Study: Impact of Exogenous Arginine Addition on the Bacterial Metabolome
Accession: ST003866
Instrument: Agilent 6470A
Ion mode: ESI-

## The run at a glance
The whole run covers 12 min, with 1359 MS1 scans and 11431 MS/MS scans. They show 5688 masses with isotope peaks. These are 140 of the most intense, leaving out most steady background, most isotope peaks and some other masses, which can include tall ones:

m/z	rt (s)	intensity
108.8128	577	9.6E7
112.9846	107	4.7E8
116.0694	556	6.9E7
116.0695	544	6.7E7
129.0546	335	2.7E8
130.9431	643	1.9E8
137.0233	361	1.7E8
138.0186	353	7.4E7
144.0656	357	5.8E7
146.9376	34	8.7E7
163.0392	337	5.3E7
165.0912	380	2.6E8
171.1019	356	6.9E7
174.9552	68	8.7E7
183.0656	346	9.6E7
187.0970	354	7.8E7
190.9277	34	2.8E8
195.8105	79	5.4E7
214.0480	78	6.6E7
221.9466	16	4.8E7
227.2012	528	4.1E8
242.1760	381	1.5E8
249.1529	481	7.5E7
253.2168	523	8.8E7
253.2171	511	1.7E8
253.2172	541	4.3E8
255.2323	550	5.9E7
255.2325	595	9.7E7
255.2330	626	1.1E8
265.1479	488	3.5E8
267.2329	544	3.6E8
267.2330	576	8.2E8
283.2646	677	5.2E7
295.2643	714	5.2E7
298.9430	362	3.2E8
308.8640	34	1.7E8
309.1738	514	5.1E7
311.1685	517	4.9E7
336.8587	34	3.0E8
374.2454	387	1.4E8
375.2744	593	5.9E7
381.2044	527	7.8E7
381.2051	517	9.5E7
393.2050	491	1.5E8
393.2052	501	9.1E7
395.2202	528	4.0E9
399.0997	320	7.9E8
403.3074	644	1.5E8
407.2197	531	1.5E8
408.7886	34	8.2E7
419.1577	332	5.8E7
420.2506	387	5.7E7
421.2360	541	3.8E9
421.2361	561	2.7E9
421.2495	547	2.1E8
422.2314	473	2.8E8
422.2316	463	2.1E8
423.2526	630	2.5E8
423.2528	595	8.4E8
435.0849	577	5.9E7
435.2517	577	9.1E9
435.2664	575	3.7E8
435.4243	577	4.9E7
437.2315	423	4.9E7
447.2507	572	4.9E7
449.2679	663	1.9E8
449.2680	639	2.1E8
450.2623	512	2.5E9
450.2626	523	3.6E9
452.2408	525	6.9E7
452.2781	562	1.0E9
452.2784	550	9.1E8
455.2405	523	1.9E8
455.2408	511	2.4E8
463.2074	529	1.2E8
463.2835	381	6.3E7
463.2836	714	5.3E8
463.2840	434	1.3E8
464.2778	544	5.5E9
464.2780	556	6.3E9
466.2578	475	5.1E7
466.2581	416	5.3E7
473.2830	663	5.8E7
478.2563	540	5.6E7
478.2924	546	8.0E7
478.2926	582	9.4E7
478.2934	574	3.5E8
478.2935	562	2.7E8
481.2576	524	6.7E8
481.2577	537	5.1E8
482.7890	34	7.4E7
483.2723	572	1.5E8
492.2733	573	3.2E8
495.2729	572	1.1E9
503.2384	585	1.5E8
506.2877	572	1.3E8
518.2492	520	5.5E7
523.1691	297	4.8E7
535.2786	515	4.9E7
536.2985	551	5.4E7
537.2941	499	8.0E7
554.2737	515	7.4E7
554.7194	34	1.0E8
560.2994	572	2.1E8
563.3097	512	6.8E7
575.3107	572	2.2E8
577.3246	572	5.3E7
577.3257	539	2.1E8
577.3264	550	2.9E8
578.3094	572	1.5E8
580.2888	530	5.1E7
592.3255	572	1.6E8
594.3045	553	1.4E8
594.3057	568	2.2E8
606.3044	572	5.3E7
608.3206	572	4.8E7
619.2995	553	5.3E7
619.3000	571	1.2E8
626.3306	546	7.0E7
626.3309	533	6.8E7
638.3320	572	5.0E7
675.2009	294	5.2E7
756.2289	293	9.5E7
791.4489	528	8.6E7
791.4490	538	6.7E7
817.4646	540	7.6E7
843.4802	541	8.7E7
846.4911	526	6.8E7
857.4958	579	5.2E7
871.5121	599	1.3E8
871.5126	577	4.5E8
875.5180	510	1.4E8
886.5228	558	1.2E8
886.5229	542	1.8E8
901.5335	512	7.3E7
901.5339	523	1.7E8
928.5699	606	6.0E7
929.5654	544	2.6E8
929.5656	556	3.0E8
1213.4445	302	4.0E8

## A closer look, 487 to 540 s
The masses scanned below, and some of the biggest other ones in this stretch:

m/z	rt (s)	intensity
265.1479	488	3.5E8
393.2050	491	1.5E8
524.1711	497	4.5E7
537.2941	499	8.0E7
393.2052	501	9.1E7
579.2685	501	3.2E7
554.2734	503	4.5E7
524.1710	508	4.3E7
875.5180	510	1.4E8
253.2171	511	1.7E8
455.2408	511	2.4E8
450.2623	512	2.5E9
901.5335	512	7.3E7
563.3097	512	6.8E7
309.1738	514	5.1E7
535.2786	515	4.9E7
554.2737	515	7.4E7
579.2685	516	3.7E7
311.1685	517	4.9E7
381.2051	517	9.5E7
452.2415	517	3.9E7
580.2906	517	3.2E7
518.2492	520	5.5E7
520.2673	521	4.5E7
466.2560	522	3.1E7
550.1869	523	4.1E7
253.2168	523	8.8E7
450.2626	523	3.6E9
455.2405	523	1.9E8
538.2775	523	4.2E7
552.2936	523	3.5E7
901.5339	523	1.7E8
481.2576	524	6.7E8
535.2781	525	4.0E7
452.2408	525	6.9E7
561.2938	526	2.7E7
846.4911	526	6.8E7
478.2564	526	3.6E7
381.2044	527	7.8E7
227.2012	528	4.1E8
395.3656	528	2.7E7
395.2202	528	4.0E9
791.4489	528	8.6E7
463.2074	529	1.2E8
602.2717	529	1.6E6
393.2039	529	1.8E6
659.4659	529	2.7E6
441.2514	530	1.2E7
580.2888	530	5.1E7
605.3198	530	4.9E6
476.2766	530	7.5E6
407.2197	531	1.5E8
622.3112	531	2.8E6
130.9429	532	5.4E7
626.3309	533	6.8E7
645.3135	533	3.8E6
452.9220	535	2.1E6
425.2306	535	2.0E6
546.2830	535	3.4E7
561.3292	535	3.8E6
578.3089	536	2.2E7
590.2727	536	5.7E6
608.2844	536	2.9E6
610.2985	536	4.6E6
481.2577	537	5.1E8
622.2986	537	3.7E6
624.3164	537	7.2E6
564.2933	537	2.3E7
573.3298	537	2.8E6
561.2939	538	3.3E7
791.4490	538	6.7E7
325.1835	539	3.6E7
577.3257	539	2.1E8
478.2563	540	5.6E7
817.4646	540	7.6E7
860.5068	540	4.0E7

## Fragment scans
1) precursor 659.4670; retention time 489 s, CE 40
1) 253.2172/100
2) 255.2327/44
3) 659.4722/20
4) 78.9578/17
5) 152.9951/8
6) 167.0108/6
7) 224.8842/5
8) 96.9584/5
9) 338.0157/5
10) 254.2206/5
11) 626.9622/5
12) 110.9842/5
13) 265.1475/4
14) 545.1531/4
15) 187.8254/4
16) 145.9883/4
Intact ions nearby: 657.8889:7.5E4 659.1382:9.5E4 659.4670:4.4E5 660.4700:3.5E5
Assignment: Ion C36H68O8P-, likely [M-H]- of C36H69O8P; structure open.
Ranked candidates for C36H69O8P [M-H]-:
  CCCCC=CCCCCCCCCCC(=O)OC(COC(=O)CCCCCCCCCCCCCCC)COP(=O)(O)OC, p=29%
  none of these, p=71%
Peaks:
  255.2327 C16H31O2-
  253.2172 C16H29O2-
  167.0108 C4H8O5P-
  152.9951 C3H6O5P-
  110.9842 CH4O4P-
  78.9578 O3P-

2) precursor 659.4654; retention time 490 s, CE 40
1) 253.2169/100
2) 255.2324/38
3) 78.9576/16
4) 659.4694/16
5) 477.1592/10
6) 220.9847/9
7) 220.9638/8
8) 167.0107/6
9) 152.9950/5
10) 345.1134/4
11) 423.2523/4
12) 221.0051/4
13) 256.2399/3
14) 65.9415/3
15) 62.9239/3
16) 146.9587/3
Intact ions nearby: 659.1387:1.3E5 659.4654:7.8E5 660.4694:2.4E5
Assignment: Ion C36H68O8P-, likely [M-H]- of C36H69O8P; structure open.
Ranked candidates for C36H69O8P [M-H]-:
  CCCCC=CCCCCCCCCCC(=O)OC(COC(=O)CCCCCCCCCCCCCCC)COP(=O)(O)OC, p=29%
  none of these, p=71%
Peaks:
  255.2324 C16H31O2-
  253.2169 C16H29O2-
  220.9847 C6H6O7P-
  167.0107 C4H8O5P-
  152.9950 C3H6O5P-
  78.9576 O3P-

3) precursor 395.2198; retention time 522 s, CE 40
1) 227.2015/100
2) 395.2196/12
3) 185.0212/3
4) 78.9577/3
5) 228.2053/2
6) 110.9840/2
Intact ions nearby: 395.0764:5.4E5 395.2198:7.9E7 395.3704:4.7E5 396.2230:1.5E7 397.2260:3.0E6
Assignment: Ion C18H36O7P-, likely [M-H]- of C18H37O7P; structure open.
Ranked candidates for C18H37O7P [M-H]-:
  CCCCCCCCCCCCCC(=O)OCC(O)COP(=O)(O)OC (in silico), p=14%
  (2-methoxy-3-phosphonooxypropyl) tetradecanoate, CCCCCCCCCCCCCC(=O)OCC(COP(=O)(O)O)OC, p=5%
  CCCCCCCCCCCCCC(=O)OC(CO)COP(=O)(O)OC (in silico), p=4%
  none of these, p=77%
Peaks:
  395.2196 C18H36O7P- (precursor)
  227.2015 C14H27O2-

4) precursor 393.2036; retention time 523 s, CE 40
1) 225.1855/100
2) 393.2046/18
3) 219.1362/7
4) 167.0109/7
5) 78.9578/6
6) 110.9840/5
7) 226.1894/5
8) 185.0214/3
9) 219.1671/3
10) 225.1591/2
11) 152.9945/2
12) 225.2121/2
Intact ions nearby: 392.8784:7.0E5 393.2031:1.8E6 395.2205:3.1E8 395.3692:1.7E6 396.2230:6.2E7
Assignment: Ion C18H34O7P-, likely [M-H]- of C18H35O7P; structure open. Likely class: Glycerophospholipids.
Ranked candidates for C18H35O7P [M-H]-:
  CCCCC=CCCCCCCCC(=O)OCC(O)COP(=O)(O)OC (in silico), p=11%
  CCCCC=CCCCCCCCC(=O)OC(CO)COP(=O)(O)OC (in silico), p=7%
  none of these, p=82%
Peaks:
  393.2046 C18H34O7P- (precursor)
  225.1855 C14H25O2-
  167.0109 C4H8O5P-
  110.9840 CH4O4P-
  78.9578 O3P-

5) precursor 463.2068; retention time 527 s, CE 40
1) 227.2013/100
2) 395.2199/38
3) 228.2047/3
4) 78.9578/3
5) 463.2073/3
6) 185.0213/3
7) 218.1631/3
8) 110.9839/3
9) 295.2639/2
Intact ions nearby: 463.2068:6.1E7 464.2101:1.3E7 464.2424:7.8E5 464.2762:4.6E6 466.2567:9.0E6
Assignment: Appears at about the same time as scan 3, and together they fit one molecule, C18H37O7P, as [M-H]- there and [M-H+HCOONa]- here. That would make the ion C19H37NaO9P-.
Peaks:
  463.2073 C19H37NaO9P- (precursor)
  395.2199 C18H36O7P-
  227.2013 C14H27O2-

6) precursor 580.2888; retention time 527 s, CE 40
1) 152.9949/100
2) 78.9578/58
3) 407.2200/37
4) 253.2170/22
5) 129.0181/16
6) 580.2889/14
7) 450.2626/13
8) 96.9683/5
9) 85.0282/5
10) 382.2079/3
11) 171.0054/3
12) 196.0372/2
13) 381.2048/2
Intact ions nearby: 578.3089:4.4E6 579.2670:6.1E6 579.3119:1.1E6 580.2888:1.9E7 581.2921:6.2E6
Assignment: Ion C26H47NO11P-, likely [M-H]- of C26H48NO11P; structure open.
Peaks:
  580.2889 C26H47NO11P- (precursor)
  450.2626 C21H41NO7P-
  407.2200 C19H36O7P-
  253.2170 C16H29O2-
  152.9949 C3H6O5P-
  129.0181 C5H5O4-
  96.9683 H2O4P-
  85.0282 C4H5O2-
  78.9578 O3P-

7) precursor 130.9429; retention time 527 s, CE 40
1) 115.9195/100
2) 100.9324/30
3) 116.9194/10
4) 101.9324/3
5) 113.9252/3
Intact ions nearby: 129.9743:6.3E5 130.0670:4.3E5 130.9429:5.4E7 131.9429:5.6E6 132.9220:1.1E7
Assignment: Reads as inorganic or metal-containing ion.

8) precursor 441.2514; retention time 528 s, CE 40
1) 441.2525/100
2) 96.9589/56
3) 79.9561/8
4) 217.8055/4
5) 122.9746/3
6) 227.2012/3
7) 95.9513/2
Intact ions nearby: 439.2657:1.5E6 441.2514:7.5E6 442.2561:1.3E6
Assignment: Tentatively CCCCCCCCCCCCOCCOCCOCCOCCOS(=O)(=O)O or a related isomer (C20H42O8S, [M-H]-).
Peaks:
  441.2525 C20H41O8S- (precursor)
  227.2012 C14H27O2-
  122.9746 C2H3O4S-
  96.9589 HO4S-

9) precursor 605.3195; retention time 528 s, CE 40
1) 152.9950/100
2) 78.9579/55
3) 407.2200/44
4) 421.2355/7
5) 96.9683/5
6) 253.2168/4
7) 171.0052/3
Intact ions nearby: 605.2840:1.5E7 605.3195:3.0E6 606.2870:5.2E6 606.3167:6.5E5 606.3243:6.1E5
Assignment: Tentative formulas, best first: C23H50N4O12P-, score 0.27. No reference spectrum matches. The spectrum may be mixed.

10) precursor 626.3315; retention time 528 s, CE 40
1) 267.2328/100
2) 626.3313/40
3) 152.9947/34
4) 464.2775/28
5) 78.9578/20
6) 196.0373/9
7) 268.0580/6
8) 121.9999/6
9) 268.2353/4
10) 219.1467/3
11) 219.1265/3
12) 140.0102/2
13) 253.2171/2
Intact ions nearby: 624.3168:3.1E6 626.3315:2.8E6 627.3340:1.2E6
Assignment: Ion C28H53NO12P-, likely [M-H]- of C28H54NO12P; structure open.
Peaks:
  626.3313 C28H53NO12P- (precursor)
  464.2775 C22H43NO7P-
  268.0580 C8H15NO7P-
  267.2328 C17H31O2-
  196.0373 C5H11NO5P-
  152.9947 C3H6O5P-
  121.9999 C2H5NO3P-
  78.9578 O3P-

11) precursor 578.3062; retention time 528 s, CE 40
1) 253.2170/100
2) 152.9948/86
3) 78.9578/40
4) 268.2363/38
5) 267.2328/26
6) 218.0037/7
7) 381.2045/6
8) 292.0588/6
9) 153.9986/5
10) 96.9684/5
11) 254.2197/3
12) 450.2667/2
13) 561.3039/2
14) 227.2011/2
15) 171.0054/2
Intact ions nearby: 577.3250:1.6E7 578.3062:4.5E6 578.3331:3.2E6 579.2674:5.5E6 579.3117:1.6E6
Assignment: Ion C27H49NO10P-, likely [M-H]- of C27H50NO10P; structure open.
Ranked candidates for C27H50NO10P [M-H]-:
  CCCCCCC=CCCCCCCCC(=O)OCC(O)COP(=O)(O)OCC(NC(=O)CCCC)C(=O)O, p=14%
  CCCCCCC=CCCCCCCCC(=O)NC(COP(=O)(O)OCC(O)COC(=O)CCCC)C(=O)O, p=3%
  none of these, p=83%
Peaks:
  267.2328 C17H31O2-
  253.2170 C16H29O2-
  152.9948 C3H6O5P-
  96.9684 H2O4P-
  78.9578 O3P-

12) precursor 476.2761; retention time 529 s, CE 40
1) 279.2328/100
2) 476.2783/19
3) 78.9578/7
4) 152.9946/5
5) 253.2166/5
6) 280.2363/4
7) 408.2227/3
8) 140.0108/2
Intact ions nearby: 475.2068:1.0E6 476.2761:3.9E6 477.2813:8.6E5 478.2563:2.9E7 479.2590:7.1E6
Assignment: [M-H]- of LPE 18:2, C23H44NO7P (rule-based lipid annotation).
Peaks:
  476.2783 C23H43NO7P- (precursor)
  279.2328 C18H31O2-
  253.2166 C16H29O2-
  152.9946 C3H6O5P-
  78.9578 O3P-

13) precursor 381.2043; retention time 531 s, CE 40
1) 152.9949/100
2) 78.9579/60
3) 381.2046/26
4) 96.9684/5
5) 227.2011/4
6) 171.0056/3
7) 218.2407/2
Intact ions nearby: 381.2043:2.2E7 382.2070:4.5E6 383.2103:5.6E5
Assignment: Lipid LPA 14:0 (C17H35O7P, [M-H]-); chains and positions are not fixed.
Peaks:
  381.2046 C17H34O7P- (precursor)
  152.9949 C3H6O5P-
  96.9684 H2O4P-
  78.9579 O3P-

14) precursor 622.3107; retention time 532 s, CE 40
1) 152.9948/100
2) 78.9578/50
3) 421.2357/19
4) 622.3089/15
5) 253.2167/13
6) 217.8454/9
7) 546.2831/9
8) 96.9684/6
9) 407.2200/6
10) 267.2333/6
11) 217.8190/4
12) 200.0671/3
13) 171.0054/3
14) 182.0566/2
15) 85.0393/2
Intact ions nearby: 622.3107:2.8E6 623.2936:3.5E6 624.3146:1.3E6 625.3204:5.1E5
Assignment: Ion C27H49N3O11P-, likely [M-H]- of C27H50N3O11P; structure open.
Peaks:
  622.3089 C27H49N3O11P- (precursor)
  546.2831 C26H45NO9P-
  253.2167 C16H29O2-
  152.9948 C3H6O5P-
  96.9684 H2O4P-
  78.9578 O3P-

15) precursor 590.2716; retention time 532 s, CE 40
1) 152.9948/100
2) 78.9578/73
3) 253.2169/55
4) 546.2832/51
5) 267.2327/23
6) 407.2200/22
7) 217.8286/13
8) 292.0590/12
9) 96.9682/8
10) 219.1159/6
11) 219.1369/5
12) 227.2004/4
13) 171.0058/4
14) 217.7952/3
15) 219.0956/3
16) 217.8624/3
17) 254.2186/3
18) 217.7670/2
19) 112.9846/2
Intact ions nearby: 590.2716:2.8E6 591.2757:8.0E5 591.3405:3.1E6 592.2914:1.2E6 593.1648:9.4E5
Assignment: A weak lead: PS 19:0;O, C25H48NO11P, [M+Na-2H]-. Another ion of the same compound would help confirm this.
Peaks:
  267.2327 C17H31O2-
  253.2169 C16H29O2-
  227.2004 C14H27O2-
  219.1369 C14H19O2-
  219.1159 C17H15-
  96.9682 H2O4P-
  78.9578 O3P-

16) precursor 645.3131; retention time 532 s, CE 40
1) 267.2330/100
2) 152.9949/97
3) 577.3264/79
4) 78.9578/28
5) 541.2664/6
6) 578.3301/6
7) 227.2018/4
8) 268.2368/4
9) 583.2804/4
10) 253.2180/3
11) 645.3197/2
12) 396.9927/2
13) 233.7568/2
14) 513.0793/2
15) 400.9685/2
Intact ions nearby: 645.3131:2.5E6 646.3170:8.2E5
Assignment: Best ion formula, uncertain: C28H51N2NaO11P-. Another ion of the same compound would help confirm this.

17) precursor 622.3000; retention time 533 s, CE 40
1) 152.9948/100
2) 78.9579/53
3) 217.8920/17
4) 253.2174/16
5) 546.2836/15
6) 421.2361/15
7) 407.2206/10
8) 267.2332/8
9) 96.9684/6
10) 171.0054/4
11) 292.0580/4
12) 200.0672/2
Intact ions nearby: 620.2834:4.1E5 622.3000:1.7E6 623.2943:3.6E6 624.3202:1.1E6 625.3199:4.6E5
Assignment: Probably PS 22:2;O2, C28H50NO12P, as [M-H]-.
Peaks:
  546.2836 C26H45NO9P-
  407.2206 C26H31O4-
  171.0054 C3H8O6P-
  152.9948 C3H6O5P-
  96.9684 H2O4P-
  78.9579 O3P-

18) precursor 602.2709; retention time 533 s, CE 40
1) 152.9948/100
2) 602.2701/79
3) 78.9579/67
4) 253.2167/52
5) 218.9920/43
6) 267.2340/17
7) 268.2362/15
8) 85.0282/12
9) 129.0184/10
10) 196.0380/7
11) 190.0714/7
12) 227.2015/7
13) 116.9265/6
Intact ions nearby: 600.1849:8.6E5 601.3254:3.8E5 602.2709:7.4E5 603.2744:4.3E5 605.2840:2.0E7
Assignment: Appears at about the same time as scan 6, and together they fit one molecule, C26H48NO11P, as [M-H]- there and [M+Na-2H]- here. So this ion is probably C26H46NNaO11P-.
Peaks:
  602.2701 C26H46NNaO11P- (precursor)
  253.2167 C16H29O2-
  227.2015 C14H27O2-
  190.0714 C7H12NO5-
  129.0184 C5H5O4-
  85.0282 C4H5O2-
  78.9579 O3P-

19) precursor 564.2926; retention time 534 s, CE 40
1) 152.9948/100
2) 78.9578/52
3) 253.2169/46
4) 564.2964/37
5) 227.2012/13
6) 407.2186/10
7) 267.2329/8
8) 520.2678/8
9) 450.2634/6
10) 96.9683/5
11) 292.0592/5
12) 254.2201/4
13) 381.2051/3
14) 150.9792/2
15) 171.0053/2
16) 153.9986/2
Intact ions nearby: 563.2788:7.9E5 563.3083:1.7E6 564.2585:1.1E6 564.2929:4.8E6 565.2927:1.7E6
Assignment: Probably PS 20:1, C26H48NO10P, as [M-H]-.
Peaks:
  564.2964 C26H47NO10P- (precursor)
  520.2678 C24H43NO9P-
  407.2186 C19H36O7P-
  267.2329 C17H31O2-
  253.2169 C16H29O2-
  227.2012 C14H27O2-
  152.9948 C3H6O5P-
  96.9683 H2O4P-
  78.9578 O3P-

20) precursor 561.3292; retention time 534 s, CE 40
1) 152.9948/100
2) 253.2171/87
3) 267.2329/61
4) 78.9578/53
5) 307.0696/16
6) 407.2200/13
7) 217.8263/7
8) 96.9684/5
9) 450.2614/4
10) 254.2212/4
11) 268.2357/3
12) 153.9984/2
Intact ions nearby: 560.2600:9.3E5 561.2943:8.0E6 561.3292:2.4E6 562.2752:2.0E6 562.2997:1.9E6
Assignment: Tentative formulas, best first: C22H50N4O10P-, score 0.19. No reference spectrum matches. The spectrum may be mixed.

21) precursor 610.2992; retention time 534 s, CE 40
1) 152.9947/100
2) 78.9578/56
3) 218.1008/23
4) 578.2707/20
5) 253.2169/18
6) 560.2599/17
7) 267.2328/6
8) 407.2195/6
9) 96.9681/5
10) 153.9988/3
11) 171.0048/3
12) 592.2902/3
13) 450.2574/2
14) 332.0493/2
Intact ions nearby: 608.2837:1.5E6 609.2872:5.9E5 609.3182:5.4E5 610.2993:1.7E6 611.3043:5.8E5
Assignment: Appears at about the same time as scan 19, and the two masses fit one molecule, C26H48NO10P, as [M-H]- there and [M+HCOO]- here. So this ion is probably C27H49NO12P-.
Peaks:
  578.2707 C26H45NO11P-
  560.2599 C26H43NO10P-
  407.2195 C19H36O7P-
  267.2328 C17H31O2-
  253.2169 C16H29O2-
  218.1008 C9H16NO5-
  152.9947 C3H6O5P-
  96.9681 H2O4P-
  78.9578 O3P-

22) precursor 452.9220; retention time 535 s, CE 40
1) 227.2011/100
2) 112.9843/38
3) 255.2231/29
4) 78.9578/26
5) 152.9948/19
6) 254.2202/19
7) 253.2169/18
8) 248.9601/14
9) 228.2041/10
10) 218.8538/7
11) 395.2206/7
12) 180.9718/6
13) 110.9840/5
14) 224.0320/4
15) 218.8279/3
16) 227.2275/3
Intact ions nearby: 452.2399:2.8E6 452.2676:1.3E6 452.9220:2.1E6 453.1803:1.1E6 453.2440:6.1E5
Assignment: Reads as inorganic or metal-containing ion. This scan alone may not settle the call. The spectrum may be mixed.

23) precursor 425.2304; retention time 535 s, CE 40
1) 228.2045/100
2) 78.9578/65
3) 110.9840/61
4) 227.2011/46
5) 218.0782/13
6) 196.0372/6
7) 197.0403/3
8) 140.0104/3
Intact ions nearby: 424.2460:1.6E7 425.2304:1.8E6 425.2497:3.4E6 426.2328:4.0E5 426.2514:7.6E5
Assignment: Best ion formula, uncertain: C19H38O8P-. Another ion of the same compound would help confirm this. The spectrum may be mixed.
Peaks:
  227.2011 C14H27O2-
  110.9840 CH4O4P-
  78.9578 O3P-

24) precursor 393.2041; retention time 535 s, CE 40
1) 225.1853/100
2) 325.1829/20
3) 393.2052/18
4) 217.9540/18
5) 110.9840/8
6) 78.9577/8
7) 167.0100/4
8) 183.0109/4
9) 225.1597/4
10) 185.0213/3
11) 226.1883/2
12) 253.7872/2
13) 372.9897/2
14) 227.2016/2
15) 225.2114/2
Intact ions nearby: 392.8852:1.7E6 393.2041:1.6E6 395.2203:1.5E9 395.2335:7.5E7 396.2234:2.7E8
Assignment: Ion C18H34O7P-, likely [M-H]- of C18H35O7P; structure open. The spectrum may be mixed.
Ranked candidates for C18H35O7P [M-H]-:
  CCCCC=CCCCCCCCC(=O)OCC(O)COP(=O)(O)OC (in silico), p=11%
  CCCCC=CCCCCCCCC(=O)OC(CO)COP(=O)(O)OC (in silico), p=7%
  none of these, p=82%
Peaks:
  393.2052 C18H34O7P- (precursor)
  225.1853 C14H25O2-
  167.0100 C4H8O5P-
  110.9840 CH4O4P-
  78.9577 O3P-

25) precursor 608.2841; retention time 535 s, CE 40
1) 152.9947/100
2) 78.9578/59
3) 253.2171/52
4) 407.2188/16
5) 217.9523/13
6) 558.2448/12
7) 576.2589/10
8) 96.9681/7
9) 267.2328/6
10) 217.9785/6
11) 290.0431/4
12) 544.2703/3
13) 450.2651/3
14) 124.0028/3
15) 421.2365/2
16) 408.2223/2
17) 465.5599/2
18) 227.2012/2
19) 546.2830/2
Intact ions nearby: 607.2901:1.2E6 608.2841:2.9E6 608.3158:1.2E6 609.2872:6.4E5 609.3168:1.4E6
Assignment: Best ion formula, uncertain: C25H46F3NO10P-. Another ion of the same compound would help confirm this.
Peaks:
  558.2448 C24H40F3NO8P-
  267.2328 C17H31O2-
  253.2171 C16H29O2-
  96.9681 H2O4P-
  78.9578 O3P-

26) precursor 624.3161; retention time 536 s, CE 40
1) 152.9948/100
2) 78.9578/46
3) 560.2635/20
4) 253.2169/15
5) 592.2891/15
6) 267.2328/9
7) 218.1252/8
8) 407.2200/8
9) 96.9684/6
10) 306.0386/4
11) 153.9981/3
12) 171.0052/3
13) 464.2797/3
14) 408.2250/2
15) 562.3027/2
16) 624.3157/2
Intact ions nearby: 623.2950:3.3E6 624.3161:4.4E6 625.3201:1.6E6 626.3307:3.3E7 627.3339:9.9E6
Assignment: Elutes with scan 11, and together they fit one molecule, C27H50NO10P, as [M-H]- there and [M+HCOO]- here. From this scan alone: Best ion formula, uncertain: C27H49N3O11P-. What was isolated is the M+2 isotope of that ion.

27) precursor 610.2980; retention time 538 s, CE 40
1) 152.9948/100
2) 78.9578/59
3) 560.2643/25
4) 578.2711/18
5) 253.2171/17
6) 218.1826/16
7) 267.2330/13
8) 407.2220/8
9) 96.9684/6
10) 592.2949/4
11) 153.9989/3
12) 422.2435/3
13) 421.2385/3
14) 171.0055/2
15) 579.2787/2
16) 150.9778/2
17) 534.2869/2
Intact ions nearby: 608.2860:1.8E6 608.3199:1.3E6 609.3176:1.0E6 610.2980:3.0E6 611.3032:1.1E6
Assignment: Appears at about the same time as scan 19, and together they fit one molecule, C26H48NO10P, as [M-H]- there and [M+HCOO]- here. That would make the ion C27H49NO12P-.
Peaks:
  578.2711 C26H45NO11P-
  253.2171 C16H29O2-
  152.9948 C3H6O5P-
  96.9684 H2O4P-
  78.9578 O3P-

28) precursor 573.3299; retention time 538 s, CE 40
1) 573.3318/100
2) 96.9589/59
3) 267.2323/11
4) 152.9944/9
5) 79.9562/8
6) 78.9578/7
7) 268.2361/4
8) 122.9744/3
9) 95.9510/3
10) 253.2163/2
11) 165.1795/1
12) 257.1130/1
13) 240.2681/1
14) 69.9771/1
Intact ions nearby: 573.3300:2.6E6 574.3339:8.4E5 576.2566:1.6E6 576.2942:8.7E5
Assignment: Ion C26H53O11S-, likely [M-H]- of C26H54O11S; structure open.
Ranked candidates for C26H54O11S [M-H]-:
  CCCCCCCCCCCCOCCOCCOCCOCCOCCOCCOCCOS(=O)(=O)O, p=46%
  none of these, p=54%
Peaks:
  573.3318 C26H53O11S- (precursor)
  267.2323 C17H31O2-
  122.9744 C2H3O4S-
  96.9589 HO4S-

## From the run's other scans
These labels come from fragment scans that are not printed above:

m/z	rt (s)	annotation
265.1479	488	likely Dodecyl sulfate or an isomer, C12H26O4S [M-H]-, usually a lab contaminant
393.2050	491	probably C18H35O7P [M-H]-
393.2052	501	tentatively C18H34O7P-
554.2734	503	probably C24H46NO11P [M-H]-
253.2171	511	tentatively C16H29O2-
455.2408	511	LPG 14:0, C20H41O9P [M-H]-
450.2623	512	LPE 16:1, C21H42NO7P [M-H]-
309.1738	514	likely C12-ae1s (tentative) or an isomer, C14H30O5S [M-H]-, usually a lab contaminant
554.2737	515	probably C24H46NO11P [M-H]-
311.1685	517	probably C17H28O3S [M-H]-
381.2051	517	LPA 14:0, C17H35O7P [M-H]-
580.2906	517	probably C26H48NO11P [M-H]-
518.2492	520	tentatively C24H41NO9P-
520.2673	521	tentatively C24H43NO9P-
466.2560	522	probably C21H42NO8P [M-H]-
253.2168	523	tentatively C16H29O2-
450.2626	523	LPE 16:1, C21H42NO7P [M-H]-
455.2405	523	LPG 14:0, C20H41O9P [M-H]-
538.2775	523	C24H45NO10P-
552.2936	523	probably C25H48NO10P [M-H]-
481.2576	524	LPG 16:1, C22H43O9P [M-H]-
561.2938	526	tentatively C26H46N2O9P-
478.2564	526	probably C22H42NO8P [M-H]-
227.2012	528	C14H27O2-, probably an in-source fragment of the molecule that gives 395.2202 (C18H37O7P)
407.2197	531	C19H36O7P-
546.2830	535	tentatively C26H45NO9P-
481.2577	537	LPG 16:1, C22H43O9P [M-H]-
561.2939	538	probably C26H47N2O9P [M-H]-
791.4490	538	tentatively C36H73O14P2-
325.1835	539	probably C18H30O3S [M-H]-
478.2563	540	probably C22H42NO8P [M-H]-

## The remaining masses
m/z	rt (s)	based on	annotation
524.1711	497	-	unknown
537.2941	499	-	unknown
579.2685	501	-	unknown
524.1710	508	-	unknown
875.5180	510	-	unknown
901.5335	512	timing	probably [2M-H]- of the molecule that gives 450.2623 (LPE 16:1)
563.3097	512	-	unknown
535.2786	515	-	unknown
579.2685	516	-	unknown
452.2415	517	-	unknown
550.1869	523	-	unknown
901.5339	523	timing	probably [2M-H]- of the molecule that gives 450.2626 (LPE 16:1)
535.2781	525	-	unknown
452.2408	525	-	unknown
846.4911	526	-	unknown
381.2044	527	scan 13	LPA 14:0, C17H35O7P [M-H]-
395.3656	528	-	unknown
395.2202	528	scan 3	probably C18H37O7P [M-H]-
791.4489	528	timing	probably [2M-H]- of the molecule that gives 395.2202 (C18H37O7P)
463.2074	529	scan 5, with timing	probably [M-H+CH3COONa]- of the molecule that gives 381.2044 (LPA 14:0)
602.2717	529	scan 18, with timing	probably [M+Na-2H]- of the molecule that gives 580.2888 (C26H48NO11P)
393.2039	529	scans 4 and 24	probably C18H35O7P [M-H]-
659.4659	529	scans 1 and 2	probably C36H69O8P [M-H]-
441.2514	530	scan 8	tentatively CCCCCCCCCCCCOCCOCCOCCOCCOS(=O)(=O)O or an isomer, C20H42O8S [M-H]-, usually a lab contaminant
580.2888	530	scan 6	probably C26H48NO11P [M-H]-
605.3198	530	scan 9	unknown
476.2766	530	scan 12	LPE 18:2, C23H44NO7P [M-H]-
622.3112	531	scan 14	probably C27H50N3O11P [M-H]-
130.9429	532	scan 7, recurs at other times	probably an inorganic or metal-containing ion (perhaps background, or a peak's tail)
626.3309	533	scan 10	probably C28H54NO12P [M-H]-
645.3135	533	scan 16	tentatively C28H51N2NaO11P-
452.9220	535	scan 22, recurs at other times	probably an inorganic or metal-containing ion (perhaps background, or a peak's tail)
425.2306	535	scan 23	tentatively C19H38O8P- (the spectrum may be mixed)
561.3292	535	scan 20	unknown
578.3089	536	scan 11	probably C27H50NO10P [M-H]-
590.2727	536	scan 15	tentatively PS 19:0;O, C25H48NO11P [M+Na-2H]-
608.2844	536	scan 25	tentatively C25H46F3NO10P-
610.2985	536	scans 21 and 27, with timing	probably [M+HCOO]- of the molecule that gives 564.2933 (likely PS 20:1)
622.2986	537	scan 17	likely PS 22:2;O2, C28H50NO12P [M-H]-
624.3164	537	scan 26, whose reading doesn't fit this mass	unknown
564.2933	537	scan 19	likely PS 20:1, C26H48NO10P [M-H]-
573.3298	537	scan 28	probably C26H54O11S [M-H]-
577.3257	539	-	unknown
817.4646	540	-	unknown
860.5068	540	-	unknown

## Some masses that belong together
- At 512 s, 2 masses probably come from one molecule, LPE 16:1 (C21H42NO7P): 450.2623 [M-H]- and 901.5335 [2M-H]-.
- At 523 s, 2 masses probably come from one molecule, LPE 16:1 (C21H42NO7P): 450.2626 [M-H]- and 901.5339 [2M-H]-.
- At 527 s, 2 masses probably come from one molecule, LPA 14:0 (C17H35O7P): 381.2044 [M-H]- and 463.2074 [M-H+CH3COONa]-.
- At 528 s, 3 masses probably come from one molecule, C18H37O7P: 395.2202 [M-H]-, 791.4489 [2M-H]- and 227.2012 fragment.
- At 530 s, 2 masses probably come from one molecule, C26H48NO11P: 580.2888 [M-H]- and 602.2717 [M+Na-2H]-.
- At 537 s, 2 masses probably come from one molecule, likely PS 20:1 (C26H48NO10P): 564.2933 [M-H]- and 610.2985 [M+HCOO]-.